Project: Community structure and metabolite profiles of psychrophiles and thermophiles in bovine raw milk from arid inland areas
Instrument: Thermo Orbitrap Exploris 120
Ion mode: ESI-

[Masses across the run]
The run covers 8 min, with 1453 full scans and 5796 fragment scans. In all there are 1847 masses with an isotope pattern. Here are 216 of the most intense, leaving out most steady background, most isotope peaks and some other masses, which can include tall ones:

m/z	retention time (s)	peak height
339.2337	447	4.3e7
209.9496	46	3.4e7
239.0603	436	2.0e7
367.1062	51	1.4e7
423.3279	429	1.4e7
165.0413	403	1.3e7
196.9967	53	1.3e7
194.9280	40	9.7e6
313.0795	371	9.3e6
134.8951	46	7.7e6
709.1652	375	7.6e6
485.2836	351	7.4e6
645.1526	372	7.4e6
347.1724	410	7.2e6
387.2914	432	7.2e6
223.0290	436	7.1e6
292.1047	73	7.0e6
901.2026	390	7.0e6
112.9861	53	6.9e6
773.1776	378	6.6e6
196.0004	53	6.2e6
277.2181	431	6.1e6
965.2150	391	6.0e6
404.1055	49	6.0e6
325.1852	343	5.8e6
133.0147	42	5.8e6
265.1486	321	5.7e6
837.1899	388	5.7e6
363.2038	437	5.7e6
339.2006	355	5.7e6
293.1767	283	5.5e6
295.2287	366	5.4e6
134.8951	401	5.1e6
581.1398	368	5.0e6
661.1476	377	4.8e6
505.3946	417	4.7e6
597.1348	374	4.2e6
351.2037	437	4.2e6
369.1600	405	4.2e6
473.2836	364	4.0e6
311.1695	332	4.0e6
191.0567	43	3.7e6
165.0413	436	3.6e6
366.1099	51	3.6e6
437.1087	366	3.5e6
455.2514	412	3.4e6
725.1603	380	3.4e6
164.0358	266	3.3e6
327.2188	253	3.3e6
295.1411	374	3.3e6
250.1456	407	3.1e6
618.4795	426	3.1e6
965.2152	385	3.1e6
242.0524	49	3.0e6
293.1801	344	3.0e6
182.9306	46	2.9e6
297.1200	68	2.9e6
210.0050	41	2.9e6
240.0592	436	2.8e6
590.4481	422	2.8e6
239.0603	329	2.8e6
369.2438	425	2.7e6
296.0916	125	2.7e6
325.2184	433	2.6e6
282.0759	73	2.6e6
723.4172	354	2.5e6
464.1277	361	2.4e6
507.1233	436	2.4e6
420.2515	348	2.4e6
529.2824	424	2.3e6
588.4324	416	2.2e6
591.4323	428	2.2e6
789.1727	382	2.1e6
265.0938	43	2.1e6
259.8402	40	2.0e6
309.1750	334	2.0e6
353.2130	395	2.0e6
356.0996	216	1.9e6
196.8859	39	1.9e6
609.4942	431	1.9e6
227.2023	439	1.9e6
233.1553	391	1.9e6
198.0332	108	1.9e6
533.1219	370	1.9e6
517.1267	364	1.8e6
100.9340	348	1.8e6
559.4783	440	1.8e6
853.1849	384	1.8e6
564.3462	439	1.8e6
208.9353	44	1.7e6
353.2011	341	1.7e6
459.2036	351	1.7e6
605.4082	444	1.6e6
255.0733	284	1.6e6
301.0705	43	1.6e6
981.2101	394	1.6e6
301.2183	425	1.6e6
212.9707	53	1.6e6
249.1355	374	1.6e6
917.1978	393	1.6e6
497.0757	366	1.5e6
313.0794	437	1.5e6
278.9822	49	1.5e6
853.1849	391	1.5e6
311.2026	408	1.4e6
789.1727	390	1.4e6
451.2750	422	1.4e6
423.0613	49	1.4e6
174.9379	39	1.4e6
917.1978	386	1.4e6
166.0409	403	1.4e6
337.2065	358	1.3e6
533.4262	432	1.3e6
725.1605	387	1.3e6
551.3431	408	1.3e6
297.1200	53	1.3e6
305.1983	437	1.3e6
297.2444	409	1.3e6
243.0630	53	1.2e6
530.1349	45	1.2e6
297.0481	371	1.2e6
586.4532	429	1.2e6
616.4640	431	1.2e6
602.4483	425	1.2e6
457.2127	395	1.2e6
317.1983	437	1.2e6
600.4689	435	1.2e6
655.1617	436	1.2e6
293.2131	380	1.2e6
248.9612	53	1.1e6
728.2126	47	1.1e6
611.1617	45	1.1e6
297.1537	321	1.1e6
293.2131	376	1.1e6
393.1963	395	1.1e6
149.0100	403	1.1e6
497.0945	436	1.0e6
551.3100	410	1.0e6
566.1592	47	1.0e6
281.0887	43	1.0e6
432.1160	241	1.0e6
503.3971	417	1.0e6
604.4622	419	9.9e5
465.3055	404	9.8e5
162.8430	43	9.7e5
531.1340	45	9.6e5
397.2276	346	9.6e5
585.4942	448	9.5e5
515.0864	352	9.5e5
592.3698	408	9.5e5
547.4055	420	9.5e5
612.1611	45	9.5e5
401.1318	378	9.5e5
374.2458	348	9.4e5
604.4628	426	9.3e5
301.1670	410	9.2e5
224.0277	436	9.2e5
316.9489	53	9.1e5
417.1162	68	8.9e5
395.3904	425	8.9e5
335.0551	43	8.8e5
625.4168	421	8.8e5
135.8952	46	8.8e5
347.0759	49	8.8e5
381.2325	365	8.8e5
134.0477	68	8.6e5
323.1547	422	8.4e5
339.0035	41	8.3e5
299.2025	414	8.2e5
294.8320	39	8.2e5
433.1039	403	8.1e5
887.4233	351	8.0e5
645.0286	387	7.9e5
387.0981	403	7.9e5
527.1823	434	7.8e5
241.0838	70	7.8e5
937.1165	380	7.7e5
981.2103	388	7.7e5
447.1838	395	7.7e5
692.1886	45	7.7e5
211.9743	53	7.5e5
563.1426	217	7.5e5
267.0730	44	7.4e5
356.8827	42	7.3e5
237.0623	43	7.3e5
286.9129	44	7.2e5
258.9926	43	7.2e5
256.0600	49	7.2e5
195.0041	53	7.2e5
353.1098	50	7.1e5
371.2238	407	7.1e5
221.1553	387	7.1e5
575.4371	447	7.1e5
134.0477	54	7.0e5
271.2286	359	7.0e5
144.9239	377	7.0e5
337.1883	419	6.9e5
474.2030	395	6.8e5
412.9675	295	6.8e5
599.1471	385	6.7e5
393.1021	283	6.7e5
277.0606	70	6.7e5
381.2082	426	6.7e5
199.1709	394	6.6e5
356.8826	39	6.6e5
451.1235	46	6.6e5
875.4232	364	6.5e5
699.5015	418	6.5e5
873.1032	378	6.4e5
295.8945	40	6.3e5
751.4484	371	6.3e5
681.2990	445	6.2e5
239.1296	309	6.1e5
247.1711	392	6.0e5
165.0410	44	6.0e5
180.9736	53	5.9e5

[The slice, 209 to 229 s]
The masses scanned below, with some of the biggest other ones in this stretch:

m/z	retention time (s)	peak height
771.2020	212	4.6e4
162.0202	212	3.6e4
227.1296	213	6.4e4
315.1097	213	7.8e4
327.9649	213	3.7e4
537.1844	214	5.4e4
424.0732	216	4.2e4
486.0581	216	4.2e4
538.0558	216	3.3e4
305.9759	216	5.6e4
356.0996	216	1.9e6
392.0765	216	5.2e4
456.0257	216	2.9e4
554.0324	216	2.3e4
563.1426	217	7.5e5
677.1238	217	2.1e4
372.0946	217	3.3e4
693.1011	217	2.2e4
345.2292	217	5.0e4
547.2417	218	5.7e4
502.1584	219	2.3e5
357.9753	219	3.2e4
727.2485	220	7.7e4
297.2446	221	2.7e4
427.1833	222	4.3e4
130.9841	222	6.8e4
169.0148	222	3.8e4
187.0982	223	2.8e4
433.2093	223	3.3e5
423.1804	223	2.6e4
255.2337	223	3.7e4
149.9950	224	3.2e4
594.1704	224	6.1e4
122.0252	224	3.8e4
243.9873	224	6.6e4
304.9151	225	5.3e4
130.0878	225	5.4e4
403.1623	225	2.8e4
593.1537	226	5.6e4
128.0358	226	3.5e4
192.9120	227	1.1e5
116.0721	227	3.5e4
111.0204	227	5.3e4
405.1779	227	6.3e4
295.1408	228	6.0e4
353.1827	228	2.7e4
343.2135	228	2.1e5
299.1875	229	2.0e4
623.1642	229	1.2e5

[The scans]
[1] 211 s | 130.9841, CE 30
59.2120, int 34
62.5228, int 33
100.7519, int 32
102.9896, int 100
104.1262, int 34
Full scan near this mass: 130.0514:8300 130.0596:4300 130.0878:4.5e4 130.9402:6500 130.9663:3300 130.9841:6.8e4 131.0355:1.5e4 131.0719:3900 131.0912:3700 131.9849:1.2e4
Probably not a sample metabolite as such: magnesium adduct ion, MgC2H3O5-. A better scan would help confirm this. (p = 0.78)

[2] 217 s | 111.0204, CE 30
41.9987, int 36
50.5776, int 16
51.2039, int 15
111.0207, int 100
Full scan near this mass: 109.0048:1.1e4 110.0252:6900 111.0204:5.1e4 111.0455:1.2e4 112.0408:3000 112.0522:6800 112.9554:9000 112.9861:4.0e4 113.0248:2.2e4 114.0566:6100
Ion formula C4H3N2O2-; adduct and structure open. A better scan would help confirm this. (p = 0.98).
Annotated peaks: m/z 41.9987 CNO- loss of C3H3NO; m/z 111.0207 C4H3N2O2- precursor

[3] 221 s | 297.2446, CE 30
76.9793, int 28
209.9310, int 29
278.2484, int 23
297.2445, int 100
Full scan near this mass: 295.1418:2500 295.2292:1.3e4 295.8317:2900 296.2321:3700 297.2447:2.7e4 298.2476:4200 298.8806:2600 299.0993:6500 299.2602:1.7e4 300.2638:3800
Ion formula C18H33O3-; adduct and structure open.

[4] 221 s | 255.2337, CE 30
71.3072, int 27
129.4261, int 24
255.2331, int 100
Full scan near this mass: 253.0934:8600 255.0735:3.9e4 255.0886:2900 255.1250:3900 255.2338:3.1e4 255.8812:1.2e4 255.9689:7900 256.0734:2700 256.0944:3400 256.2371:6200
Tentative composition C16H31O2-. A better scan would help confirm this. The spectrum may be mixed.

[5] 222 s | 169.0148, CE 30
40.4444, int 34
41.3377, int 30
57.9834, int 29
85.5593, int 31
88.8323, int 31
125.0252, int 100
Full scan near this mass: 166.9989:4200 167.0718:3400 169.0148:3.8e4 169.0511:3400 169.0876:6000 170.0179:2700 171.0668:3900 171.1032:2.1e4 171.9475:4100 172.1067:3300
Ion formula C7H5O5-; adduct and structure open. A better scan would help confirm this. Much of the strong signal is not assigned to this ion.

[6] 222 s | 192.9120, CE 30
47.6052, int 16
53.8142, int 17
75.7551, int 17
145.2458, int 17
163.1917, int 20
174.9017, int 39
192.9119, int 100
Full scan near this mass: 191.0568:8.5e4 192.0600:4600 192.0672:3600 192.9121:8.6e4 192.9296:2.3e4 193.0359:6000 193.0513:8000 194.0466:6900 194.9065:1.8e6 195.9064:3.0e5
Reads as inorganic or metal-containing ion. A better scan would help confirm this. (p = 0.78)

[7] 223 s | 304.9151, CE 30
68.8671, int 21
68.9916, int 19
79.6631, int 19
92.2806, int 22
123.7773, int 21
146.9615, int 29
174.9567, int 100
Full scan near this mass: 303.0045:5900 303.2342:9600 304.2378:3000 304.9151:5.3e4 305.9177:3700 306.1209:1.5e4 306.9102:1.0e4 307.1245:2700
Reads as inorganic or metal-containing ion. A better scan would help confirm this. (p = 0.78)

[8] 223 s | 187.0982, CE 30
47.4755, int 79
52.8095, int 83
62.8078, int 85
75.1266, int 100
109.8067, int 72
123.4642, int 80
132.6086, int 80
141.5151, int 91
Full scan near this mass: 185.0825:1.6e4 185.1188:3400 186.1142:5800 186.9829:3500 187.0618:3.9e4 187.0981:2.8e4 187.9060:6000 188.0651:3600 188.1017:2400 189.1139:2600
Ion formula C9H15O4-; adduct and structure open. A better scan would help confirm this. Much of the strong signal is not assigned to this ion. The spectrum may be mixed.

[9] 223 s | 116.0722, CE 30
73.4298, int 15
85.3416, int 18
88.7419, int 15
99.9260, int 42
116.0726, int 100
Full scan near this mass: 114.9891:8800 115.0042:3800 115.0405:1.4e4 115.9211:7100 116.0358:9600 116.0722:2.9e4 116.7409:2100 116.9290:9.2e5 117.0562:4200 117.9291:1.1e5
Ion formula C5H10NO2-; adduct and structure open. A better scan would help confirm this.

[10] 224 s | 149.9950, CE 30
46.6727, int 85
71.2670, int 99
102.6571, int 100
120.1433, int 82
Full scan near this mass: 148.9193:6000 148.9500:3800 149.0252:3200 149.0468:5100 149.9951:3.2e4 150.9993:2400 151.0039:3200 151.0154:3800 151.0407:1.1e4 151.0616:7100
Tentative composition C5N3O3-. A better scan would help confirm this. Much of the strong signal is not assigned to this ion.

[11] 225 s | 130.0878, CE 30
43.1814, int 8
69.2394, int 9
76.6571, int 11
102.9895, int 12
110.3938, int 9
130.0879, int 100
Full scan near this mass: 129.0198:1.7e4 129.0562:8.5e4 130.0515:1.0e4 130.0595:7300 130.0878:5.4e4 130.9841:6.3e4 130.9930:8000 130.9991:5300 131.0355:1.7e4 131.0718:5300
Ion formula C6H12NO2-; adduct and structure open. A better scan would help confirm this.

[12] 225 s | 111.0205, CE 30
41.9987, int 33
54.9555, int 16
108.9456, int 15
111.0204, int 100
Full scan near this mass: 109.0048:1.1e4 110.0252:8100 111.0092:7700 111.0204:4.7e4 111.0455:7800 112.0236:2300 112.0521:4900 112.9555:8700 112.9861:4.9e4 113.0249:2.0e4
Ion formula C4H3N2O2-; adduct and structure open. (p = 1.00).
Annotated peaks: m/z 41.9987 CNO- loss of C3H3NO; m/z 111.0204 C4H3N2O2- precursor

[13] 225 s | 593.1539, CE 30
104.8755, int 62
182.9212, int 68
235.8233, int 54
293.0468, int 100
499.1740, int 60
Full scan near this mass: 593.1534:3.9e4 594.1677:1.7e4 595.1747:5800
[M-H]- of C27H30O15; probably Vitexin 2''-O-glucoside, O=c1cc(-c2ccc(O)cc2)oc2c(C3OC(CO)C(O)C(O)C3OC3OC(CO)C(O)C(O)C3O)c(O)cc(O)c12 or a near isomer. Much of the strong signal is not assigned to this ion.

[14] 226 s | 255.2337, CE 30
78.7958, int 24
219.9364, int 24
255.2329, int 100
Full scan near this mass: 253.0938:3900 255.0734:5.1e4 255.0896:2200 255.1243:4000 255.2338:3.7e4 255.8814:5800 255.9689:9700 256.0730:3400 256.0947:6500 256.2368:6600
Tentative composition C16H31O2-. A better scan would help confirm this. The spectrum may be mixed.

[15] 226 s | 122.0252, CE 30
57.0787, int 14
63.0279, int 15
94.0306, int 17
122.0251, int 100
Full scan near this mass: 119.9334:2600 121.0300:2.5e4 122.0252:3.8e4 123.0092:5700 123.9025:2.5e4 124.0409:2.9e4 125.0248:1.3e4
Likely formula C6H5NO2 ([M-H]-, ion C6H4NO2-).

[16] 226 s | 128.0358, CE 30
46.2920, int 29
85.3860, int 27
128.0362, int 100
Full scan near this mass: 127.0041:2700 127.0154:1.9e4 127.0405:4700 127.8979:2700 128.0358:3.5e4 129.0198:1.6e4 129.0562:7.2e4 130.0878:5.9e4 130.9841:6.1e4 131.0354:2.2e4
Ion formula C5H6NO3-; adduct and structure open. A better scan would help confirm this.

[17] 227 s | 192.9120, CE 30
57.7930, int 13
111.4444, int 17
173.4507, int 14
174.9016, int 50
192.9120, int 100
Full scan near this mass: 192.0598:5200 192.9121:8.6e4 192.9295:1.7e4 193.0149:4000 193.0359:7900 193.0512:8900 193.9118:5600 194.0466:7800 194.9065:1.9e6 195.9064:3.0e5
Reads as inorganic or metal-containing ion. A better scan would help confirm this. (p = 0.78)

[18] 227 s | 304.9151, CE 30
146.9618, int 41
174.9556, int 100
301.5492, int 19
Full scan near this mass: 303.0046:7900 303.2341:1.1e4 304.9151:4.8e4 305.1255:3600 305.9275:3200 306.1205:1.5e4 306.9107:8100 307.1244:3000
Reads as inorganic or metal-containing ion. A better scan would help confirm this. (p = 0.78)

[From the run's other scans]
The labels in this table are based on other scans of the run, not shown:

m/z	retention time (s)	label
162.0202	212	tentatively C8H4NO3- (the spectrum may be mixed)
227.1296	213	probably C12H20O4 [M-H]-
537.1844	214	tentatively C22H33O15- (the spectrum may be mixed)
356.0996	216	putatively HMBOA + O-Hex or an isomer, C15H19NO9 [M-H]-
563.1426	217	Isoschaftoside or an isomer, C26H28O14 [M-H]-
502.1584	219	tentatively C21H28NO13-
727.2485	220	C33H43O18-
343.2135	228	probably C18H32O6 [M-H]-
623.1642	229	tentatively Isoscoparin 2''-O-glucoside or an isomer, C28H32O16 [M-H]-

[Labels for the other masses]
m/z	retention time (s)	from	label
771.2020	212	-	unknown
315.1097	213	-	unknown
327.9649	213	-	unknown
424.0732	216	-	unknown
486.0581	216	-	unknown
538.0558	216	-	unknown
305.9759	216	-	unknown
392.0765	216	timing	probably [M+Cl]- of the molecule that gives 356.0996 (putatively HMBOA + O-Hex or an isomer)
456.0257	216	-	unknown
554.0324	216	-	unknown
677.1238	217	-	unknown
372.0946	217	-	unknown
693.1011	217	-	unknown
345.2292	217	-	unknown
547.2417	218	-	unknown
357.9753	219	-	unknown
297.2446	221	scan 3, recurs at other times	probably C18H33O3- (perhaps background, or a peak's tail)
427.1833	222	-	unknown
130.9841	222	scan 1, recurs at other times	probably a magnesium adduct ion (perhaps background, or a peak's tail)
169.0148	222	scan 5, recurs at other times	probably C7H5O5- (the spectrum may be mixed) (perhaps background, or a peak's tail)
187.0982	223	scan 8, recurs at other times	probably C9H15O4- (the spectrum may be mixed) (perhaps background, or a peak's tail)
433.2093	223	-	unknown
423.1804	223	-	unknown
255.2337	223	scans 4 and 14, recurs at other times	tentatively C16H31O2- (the spectrum may be mixed) (perhaps background, or a peak's tail)
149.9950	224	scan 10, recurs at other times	tentatively C5N3O3- (the spectrum may be mixed) (perhaps background, or a peak's tail)
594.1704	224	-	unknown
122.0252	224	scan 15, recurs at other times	probably C6H5NO2 [M-H]- (perhaps background, or a peak's tail)
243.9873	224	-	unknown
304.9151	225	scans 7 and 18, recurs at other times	probably an inorganic or metal-containing ion (perhaps background, or a peak's tail)
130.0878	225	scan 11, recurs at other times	probably C6H12NO2- (perhaps background, or a peak's tail)
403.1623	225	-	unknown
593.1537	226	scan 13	likely Vitexin 2''-O-glucoside or an isomer, C27H30O15 [M-H]- (the spectrum may be mixed)
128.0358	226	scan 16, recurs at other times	probably C5H6NO3- (perhaps background, or a peak's tail)
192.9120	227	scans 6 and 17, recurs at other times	probably an inorganic or metal-containing ion (perhaps background, or a peak's tail)
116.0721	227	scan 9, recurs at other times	probably C5H10NO2- (perhaps background, or a peak's tail)
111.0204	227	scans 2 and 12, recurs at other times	probably C4H3N2O2- (perhaps background, or a peak's tail)
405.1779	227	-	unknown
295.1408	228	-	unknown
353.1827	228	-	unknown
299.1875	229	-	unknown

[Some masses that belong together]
- At 216 s, 2 masses probably come from one molecule, putatively HMBOA + O-Hex or an isomer (C15H19NO9): 356.0996 [M-H]- and 392.0765 [M+Cl]-.